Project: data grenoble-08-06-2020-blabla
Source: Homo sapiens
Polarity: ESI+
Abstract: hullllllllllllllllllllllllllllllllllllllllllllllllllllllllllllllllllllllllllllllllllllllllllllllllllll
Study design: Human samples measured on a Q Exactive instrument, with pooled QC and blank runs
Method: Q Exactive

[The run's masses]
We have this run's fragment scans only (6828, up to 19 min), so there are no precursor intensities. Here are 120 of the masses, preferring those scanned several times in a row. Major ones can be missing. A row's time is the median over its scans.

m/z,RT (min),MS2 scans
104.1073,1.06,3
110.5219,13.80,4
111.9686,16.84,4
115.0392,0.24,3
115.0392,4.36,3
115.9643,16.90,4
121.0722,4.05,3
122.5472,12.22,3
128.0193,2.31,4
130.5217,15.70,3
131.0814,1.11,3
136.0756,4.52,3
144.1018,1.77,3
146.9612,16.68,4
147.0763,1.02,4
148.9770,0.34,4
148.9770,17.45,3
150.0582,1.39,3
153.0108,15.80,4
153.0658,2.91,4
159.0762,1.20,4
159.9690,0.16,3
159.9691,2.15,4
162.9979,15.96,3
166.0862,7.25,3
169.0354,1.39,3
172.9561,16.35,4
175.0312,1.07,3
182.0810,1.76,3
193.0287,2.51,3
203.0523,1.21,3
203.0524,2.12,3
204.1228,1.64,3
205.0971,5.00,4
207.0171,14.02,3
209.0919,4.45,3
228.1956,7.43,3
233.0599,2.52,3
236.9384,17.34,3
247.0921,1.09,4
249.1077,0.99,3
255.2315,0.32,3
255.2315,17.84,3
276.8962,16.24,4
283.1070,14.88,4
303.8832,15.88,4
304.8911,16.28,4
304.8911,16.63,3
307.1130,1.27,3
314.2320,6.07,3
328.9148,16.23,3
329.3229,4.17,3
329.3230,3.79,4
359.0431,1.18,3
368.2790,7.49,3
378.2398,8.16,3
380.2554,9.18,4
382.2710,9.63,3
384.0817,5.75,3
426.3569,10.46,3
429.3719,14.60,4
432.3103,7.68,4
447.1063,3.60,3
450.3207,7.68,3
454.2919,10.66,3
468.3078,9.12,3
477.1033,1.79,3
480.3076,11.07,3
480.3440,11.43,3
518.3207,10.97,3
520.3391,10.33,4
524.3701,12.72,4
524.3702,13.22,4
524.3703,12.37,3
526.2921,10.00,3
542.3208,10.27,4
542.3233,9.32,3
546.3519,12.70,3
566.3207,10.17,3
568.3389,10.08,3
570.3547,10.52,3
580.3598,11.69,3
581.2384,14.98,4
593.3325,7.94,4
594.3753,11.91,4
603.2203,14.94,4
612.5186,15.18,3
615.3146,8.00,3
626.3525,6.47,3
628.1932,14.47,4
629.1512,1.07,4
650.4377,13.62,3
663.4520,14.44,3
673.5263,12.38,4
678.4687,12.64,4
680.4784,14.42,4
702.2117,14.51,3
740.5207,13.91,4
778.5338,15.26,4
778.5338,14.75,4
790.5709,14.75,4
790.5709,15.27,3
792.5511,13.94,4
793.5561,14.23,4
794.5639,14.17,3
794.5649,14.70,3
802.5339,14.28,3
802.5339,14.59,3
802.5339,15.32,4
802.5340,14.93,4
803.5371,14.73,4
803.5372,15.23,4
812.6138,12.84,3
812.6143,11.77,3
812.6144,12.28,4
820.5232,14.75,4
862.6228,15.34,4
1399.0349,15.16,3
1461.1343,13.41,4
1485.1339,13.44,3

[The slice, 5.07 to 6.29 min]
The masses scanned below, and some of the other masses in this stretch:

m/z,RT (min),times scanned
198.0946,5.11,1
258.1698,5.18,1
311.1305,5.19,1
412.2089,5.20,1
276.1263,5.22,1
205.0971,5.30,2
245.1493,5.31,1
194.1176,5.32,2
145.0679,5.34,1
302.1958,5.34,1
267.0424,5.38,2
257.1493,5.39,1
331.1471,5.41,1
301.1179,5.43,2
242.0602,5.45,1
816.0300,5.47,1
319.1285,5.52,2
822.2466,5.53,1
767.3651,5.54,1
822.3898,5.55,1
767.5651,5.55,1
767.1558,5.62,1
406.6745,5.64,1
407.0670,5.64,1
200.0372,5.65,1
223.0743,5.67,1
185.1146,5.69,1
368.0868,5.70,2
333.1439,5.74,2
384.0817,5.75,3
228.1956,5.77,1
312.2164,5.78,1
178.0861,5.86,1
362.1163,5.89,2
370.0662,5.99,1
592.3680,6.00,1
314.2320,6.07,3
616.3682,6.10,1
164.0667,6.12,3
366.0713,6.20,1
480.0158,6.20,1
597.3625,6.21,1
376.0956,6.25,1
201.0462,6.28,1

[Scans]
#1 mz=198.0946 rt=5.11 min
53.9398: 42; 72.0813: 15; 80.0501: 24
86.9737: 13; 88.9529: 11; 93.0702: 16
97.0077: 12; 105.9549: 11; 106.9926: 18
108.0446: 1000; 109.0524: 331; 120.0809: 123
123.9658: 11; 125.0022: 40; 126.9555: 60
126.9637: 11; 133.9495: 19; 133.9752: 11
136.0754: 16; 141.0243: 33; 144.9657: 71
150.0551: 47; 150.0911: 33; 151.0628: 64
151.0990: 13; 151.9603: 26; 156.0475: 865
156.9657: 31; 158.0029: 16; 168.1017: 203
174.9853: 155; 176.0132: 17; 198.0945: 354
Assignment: Losses from the precursor: C3H6 to 156.0475. Fragments with one fitting formula: 120.0809 C8H10N+, 108.0446 C6H6NO+.

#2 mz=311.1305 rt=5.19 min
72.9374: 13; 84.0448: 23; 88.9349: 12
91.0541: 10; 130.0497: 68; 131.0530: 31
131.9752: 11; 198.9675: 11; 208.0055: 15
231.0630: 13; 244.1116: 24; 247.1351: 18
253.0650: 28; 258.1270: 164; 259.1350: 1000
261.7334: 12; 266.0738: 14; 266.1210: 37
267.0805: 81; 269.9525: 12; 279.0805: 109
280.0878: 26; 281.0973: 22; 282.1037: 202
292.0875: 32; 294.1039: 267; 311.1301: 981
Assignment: Likely Desloratadine, Clc1ccc2c(c1)CCc1cccnc1C2=C1CCNCC1 (C19H19ClN2, [M+H]+).

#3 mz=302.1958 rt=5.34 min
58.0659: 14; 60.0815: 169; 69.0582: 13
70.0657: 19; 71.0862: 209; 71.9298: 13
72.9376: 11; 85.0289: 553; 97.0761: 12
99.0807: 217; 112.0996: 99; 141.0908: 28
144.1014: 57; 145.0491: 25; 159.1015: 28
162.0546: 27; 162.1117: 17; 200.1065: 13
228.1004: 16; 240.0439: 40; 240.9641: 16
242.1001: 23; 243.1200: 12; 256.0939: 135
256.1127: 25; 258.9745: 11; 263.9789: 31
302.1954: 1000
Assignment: CAR 8:1;O, C15H27NO5, [M+H]+; acylcarnitine by its class-specific fragments. The places of the oxygens and of any double bond are not determined.
Peaks:
m/z 60.0815 C3H10N+
m/z 71.0862 C5H11+
m/z 85.0289 C4H5O2+
m/z 99.0807 C6H11O+
m/z 141.0908 C8H13O2+
m/z 144.1014 C7H14NO2+
m/z 145.0491 C6H9O4+
m/z 159.1015 C8H15O3+
m/z 162.0546 C9H8NO2+
m/z 302.1954 C15H28NO5+ precursor

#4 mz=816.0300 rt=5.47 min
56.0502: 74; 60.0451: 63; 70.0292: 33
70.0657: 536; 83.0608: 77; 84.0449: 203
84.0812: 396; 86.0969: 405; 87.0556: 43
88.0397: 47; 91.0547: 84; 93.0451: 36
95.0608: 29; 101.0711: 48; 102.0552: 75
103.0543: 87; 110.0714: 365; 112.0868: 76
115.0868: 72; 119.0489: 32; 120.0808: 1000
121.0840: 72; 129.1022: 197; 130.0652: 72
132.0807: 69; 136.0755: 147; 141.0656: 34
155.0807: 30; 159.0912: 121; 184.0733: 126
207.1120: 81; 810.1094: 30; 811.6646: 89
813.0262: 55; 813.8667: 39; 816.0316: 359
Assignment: Fragments with one fitting formula: 136.0755 C8H10NO+, 132.0807 C9H10N+, 130.0652 C9H8N+, 129.1022 C6H13N2O+, 120.0808 C8H10N+, 115.0868 C5H11N2O+, 112.0868 C5H10N3+, 110.0714 C5H8N3+, 103.0543 C8H7+, 102.0552 C4H8NO2+, 91.0547 C7H7+, 86.0969 C5H12N+, 84.0812 C5H10N+, 84.0449 C4H6NO+, 83.0608 C4H7N2+, 70.0657 C4H8N+. Commonly read as 120.0808 (phenylalanine immonium), 110.0714 (histidine immonium), 84.0812 (lysine or pipecolate immonium), though other structures fit.

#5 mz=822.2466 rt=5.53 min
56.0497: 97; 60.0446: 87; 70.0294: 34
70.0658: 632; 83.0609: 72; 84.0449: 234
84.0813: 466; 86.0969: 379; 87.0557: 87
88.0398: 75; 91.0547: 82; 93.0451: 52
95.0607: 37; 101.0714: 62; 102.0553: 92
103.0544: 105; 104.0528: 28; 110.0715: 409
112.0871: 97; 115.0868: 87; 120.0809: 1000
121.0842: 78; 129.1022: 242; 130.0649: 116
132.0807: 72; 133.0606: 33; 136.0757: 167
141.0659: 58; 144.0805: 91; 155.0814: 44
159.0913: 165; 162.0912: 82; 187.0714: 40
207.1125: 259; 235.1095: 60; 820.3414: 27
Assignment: Fragments with one fitting formula: 162.0912 C10H12NO+, 144.0805 C10H10N+, 141.0659 C6H9N2O2+, 136.0757 C8H10NO+, 132.0807 C9H10N+, 130.0649 C9H8N+, 129.1022 C6H13N2O+, 120.0809 C8H10N+, 115.0868 C5H11N2O+, 112.0871 C5H10N3+, 110.0715 C5H8N3+, 103.0544 C8H7+, 102.0553 C4H8NO2+, 101.0714 C4H9N2O+, 93.0451 C5H5N2+, 91.0547 C7H7+, 88.0398 C3H6NO2+, 87.0557 C3H7N2O+, 86.0969 C5H12N+, 84.0813 C5H10N+, 84.0449 C4H6NO+, 83.0609 C4H7N2+, 70.0658 C4H8N+, 60.0446 C2H6NO+, 56.0497 C3H6N+. Commonly read as 136.0757 (tyrosine immonium), 120.0809 (phenylalanine immonium), 110.0715 (histidine immonium), though other structures fit.

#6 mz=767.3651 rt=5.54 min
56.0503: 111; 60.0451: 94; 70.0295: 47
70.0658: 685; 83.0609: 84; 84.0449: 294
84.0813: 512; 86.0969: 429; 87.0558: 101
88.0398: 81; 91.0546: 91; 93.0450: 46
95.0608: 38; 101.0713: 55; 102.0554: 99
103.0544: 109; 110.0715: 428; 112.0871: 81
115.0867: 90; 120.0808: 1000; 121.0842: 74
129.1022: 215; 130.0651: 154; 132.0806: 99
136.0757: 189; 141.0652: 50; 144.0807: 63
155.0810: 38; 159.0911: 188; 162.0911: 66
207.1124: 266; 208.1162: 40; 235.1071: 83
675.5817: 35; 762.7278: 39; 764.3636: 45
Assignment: Fragments with one fitting formula: 144.0807 C10H10N+, 136.0757 C8H10NO+, 132.0806 C9H10N+, 130.0651 C9H8N+, 129.1022 C6H13N2O+, 120.0808 C8H10N+, 115.0867 C5H11N2O+, 112.0871 C5H10N3+, 110.0715 C5H8N3+, 103.0544 C8H7+, 102.0554 C4H8NO2+, 101.0713 C4H9N2O+, 91.0546 C7H7+, 88.0398 C3H6NO2+, 87.0558 C3H7N2O+, 86.0969 C5H12N+, 84.0813 C5H10N+, 84.0449 C4H6NO+, 83.0609 C4H7N2+, 70.0658 C4H8N+. Commonly read as 136.0757 (tyrosine immonium), 130.0651 (indole methylene), 120.0808 (phenylalanine immonium), though other structures fit.

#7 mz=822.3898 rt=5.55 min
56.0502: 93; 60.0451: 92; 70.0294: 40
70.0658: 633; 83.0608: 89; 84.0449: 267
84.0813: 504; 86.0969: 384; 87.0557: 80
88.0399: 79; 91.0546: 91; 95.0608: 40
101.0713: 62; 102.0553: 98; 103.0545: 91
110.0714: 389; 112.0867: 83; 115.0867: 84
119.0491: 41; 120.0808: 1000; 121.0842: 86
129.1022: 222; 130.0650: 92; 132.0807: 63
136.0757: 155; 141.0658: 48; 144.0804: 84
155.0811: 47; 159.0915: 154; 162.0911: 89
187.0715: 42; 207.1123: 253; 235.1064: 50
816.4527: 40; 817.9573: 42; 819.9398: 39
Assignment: Fragments with one fitting formula: 162.0911 C10H12NO+, 159.0915 C10H11N2+, 136.0757 C8H10NO+, 132.0807 C9H10N+, 130.0650 C9H8N+, 129.1022 C6H13N2O+, 120.0808 C8H10N+, 115.0867 C5H11N2O+, 112.0867 C5H10N3+, 110.0714 C5H8N3+, 103.0545 C8H7+, 102.0553 C4H8NO2+, 101.0713 C4H9N2O+, 91.0546 C7H7+, 88.0399 C3H6NO2+, 87.0557 C3H7N2O+, 86.0969 C5H12N+, 84.0813 C5H10N+, 84.0449 C4H6NO+, 83.0608 C4H7N2+, 70.0658 C4H8N+. Commonly read as 159.0915 (tryptophan immonium), 136.0757 (tyrosine immonium), 120.0808 (phenylalanine immonium), though other structures fit.

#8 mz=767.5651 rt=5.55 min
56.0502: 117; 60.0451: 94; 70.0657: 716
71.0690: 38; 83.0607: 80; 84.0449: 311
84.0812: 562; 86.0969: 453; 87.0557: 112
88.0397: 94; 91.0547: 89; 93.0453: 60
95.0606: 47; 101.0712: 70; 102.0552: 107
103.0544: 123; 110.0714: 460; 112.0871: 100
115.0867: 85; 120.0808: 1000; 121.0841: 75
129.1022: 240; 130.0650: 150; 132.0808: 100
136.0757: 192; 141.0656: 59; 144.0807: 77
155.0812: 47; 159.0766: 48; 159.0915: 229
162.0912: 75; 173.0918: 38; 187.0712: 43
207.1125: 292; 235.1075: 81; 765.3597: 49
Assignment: Fragments with one fitting formula: 162.0912 C10H12NO+, 159.0915 C10H11N2+, 144.0807 C10H10N+, 141.0656 C6H9N2O2+, 136.0757 C8H10NO+, 132.0808 C9H10N+, 130.0650 C9H8N+, 129.1022 C6H13N2O+, 120.0808 C8H10N+, 115.0867 C5H11N2O+, 112.0871 C5H10N3+, 110.0714 C5H8N3+, 103.0544 C8H7+, 102.0552 C4H8NO2+, 101.0712 C4H9N2O+, 93.0453 C5H5N2+, 91.0547 C7H7+, 88.0397 C3H6NO2+, 87.0557 C3H7N2O+, 86.0969 C5H12N+, 84.0812 C5H10N+, 84.0449 C4H6NO+, 83.0607 C4H7N2+, 70.0657 C4H8N+. Commonly read as 159.0915 (tryptophan immonium), 136.0757 (tyrosine immonium), 130.0650 (indole methylene), though other structures fit.

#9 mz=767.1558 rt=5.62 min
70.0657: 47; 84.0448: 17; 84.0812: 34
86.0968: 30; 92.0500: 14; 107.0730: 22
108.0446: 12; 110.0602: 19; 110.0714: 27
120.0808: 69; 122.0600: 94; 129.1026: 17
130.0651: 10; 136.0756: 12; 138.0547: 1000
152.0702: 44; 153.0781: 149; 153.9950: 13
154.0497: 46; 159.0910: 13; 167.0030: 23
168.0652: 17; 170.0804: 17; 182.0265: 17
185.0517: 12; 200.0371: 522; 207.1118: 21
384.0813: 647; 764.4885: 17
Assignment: Likely Pantoprazole, COc1ccnc(CS(=O)c2nc3cc(OC(F)F)ccc3[nH]2)c1OC (C16H15F2N3O4S, [2M+H]+). Estimated probability 0.77. Class: Benzimidazoles. Another ion of the same compound would help confirm this.
Peaks:
m/z 70.0657 C4H8N+
m/z 120.0808 C8H10N+
m/z 122.0600 C7H8NO+
m/z 138.0547 C7H8NO2+
m/z 152.0702 C8H10NO2+

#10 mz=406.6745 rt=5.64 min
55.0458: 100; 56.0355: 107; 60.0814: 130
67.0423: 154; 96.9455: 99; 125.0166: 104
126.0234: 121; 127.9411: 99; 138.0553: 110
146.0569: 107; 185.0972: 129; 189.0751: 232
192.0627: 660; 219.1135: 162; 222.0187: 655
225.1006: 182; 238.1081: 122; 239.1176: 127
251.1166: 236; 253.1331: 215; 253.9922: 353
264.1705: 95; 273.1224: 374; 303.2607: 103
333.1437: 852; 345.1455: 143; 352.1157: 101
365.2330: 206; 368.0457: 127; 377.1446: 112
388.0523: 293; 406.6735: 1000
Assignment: Fragments with one fitting formula: 138.0553 C7H8NO2+, 60.0814 C3H10N+.

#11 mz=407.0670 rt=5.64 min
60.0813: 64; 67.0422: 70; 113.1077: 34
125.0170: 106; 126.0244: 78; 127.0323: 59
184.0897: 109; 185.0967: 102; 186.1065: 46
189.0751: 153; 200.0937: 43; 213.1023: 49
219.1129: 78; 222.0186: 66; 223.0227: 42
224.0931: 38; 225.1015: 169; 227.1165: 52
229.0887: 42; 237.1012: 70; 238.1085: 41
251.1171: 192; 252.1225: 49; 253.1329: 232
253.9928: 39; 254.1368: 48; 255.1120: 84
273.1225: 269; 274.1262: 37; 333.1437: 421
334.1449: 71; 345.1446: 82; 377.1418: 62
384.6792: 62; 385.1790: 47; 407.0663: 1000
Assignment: Fragments with one fitting formula: 113.1077 C6H13N2+, 60.0813 C3H10N+.

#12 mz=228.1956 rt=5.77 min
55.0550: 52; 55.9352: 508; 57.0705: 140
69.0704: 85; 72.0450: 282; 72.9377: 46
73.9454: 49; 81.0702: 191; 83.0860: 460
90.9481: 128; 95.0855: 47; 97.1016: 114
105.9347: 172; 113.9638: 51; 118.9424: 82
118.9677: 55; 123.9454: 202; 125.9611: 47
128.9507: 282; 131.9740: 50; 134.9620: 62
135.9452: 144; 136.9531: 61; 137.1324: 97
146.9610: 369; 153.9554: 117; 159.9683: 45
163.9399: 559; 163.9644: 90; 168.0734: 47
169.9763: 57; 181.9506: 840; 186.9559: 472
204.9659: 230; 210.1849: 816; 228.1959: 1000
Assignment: Composition C13H26NO2+; not identified further. Some main peaks are unassigned, so the spectrum may be mixed.

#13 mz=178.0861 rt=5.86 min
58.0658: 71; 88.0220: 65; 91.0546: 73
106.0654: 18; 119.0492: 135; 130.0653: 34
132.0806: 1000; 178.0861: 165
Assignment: Likely formula C10H11NO2 ([M+H]+, ion C10H12NO2+). Estimated probability 0.85.
Candidates for C10H11NO2 [M+H]+, with the chance of each:
1,2,3,4-Tetrahydroisoquinoline-3-carboxylic acid, O=C(O)C1Cc2ccccc2CN1 (0.36)
[(3S)-1,2,3,4-tetrahydroisoquinolin-3-yl] formate, O=COC1Cc2ccccc2CN1 (0.03)
other (0.61)
Peaks:
m/z 58.0658 C3H8N+
m/z 91.0546 C7H7+ loss of C3H5NO2
m/z 119.0492 C8H7O+ loss of C2H5NO
m/z 132.0806 C9H10N+ loss of CH2O2
m/z 178.0861 C10H12NO2+ precursor

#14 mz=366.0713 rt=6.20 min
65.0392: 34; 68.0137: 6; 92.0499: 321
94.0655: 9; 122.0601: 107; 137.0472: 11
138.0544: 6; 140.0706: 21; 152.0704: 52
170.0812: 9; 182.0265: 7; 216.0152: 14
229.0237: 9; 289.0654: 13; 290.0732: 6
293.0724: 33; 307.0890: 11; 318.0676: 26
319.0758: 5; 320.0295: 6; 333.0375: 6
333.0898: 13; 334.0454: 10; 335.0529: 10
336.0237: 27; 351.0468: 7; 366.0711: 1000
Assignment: Composition C16H14F2N3O3S+; not identified further. Estimated probability 1.00. Class: Benzimidazoles.
Peaks:
m/z 122.0601 C7H8NO+
m/z 140.0706 C7H10NO2+
m/z 152.0704 C8H10NO2+
m/z 366.0711 C16H14F2N3O3S+ precursor

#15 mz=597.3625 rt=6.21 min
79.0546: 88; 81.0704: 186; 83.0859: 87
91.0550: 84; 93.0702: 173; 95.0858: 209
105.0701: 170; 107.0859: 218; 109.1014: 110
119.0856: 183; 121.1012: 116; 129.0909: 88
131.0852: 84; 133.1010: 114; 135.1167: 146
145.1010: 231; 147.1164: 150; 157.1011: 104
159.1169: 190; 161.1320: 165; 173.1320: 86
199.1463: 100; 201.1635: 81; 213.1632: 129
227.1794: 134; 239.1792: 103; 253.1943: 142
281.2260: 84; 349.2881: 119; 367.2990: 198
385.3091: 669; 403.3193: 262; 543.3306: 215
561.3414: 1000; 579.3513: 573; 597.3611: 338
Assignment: Composition C32H53O10+; not identified further. Estimated probability 0.94. Class: Steroids and steroid derivatives.
Peaks:
m/z 79.0546 C6H7+
m/z 81.0704 C6H9+
m/z 83.0859 C6H11+
m/z 91.0550 C7H7+
m/z 93.0702 C7H9+
m/z 95.0858 C7H11+
m/z 105.0701 C8H9+
m/z 107.0859 C8H11+
m/z 109.1014 C8H13+
m/z 119.0856 C9H11+
m/z 121.1012 C9H13+
m/z 129.0909 C7H13O2+
m/z 131.0852 C10H11+
m/z 133.1010 C10H13+
m/z 135.1167 C10H15+
m/z 145.1010 C11H13+
m/z 147.1164 C11H15+
m/z 157.1011 C12H13+
m/z 159.1169 C12H15+
m/z 161.1320 C12H17+
m/z 173.1320 C13H17+
m/z 201.1635 C15H21+
m/z 213.1632 C16H21+
m/z 227.1794 C17H23+
m/z 239.1792 C18H23+
m/z 281.2260 C21H29+
m/z 561.3414 C32H49O8+ loss of 2 H2O
m/z 597.3611 C32H53O10+ precursor

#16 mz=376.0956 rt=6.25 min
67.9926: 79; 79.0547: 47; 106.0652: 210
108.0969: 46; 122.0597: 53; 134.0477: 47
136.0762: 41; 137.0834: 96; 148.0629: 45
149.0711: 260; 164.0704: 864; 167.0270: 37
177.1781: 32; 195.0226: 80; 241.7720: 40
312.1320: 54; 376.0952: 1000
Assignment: Likely formula C17H17N3O5S ([M+H]+, ion C17H18N3O5S+). Estimated probability 0.97. Class: Benzimidazoles.
Candidates for C17H17N3O5S [M+H]+, with the chance of each:
COc1ccc2nc(S(=O)Cc3ncc(C(=O)O)c(OC)c3C)[nH]c2c1 (0.08)
COc1ccc2nc(S(=O)(=O)Cc3ncc(C)c(OC)c3C=O)[nH]c2c1 (in silico) (0.05)
other (0.87)
Peaks:
m/z 79.0547 C6H7+
m/z 106.0652 C7H8N+
m/z 122.0597 C7H8NO+
m/z 136.0762 C8H10NO+
m/z 137.0834 C8H11NO+•
m/z 149.0711 C8H9N2O+
m/z 164.0704 C9H10NO2+
m/z 167.0270 C7H7N2OS+
m/z 376.0952 C17H18N3O5S+ precursor

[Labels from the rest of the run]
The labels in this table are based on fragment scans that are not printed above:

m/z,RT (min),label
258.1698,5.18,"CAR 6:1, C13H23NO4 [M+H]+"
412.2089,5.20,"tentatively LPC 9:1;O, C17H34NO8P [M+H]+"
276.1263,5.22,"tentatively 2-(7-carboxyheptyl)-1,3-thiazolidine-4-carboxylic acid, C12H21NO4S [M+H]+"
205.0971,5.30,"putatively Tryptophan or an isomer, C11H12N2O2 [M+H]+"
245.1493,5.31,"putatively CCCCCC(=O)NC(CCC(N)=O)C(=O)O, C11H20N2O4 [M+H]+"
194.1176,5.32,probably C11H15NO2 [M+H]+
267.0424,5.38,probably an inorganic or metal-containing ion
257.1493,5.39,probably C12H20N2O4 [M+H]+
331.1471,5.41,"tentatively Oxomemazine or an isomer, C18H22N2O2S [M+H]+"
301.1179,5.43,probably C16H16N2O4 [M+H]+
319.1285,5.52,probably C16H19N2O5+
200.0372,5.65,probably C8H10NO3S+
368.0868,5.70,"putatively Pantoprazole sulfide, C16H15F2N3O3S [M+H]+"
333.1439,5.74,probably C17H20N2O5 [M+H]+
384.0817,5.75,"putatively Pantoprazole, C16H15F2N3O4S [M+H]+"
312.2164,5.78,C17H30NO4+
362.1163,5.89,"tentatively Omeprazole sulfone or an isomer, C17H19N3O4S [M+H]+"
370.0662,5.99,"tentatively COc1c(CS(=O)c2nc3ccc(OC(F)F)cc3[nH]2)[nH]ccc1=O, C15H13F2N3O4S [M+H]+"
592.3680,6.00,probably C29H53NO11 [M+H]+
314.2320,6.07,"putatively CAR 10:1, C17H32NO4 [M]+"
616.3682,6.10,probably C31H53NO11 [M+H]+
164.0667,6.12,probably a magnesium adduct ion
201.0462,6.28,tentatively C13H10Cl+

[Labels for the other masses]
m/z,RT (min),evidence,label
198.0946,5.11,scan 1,unknown
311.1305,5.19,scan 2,"likely Desloratadine, C19H19ClN2 [M+H]+"
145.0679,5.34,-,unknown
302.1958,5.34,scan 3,"CAR 8:1;O, C15H27NO5 [M+H]+"
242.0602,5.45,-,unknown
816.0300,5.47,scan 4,unknown
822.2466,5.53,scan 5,unknown
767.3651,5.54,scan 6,unknown
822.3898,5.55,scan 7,unknown
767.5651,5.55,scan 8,unknown
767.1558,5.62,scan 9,"likely Pantoprazole, C16H15F2N3O4S [2M+H]+"
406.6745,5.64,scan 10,unknown
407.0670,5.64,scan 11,unknown
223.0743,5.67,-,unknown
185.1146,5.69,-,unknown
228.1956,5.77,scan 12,probably C13H26NO2+ (the spectrum may be mixed)
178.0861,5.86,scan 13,probably C10H11NO2 [M+H]+
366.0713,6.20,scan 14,C16H14F2N3O3S+
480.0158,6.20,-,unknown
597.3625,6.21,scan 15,C32H53O10+
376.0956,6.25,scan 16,probably C17H17N3O5S [M+H]+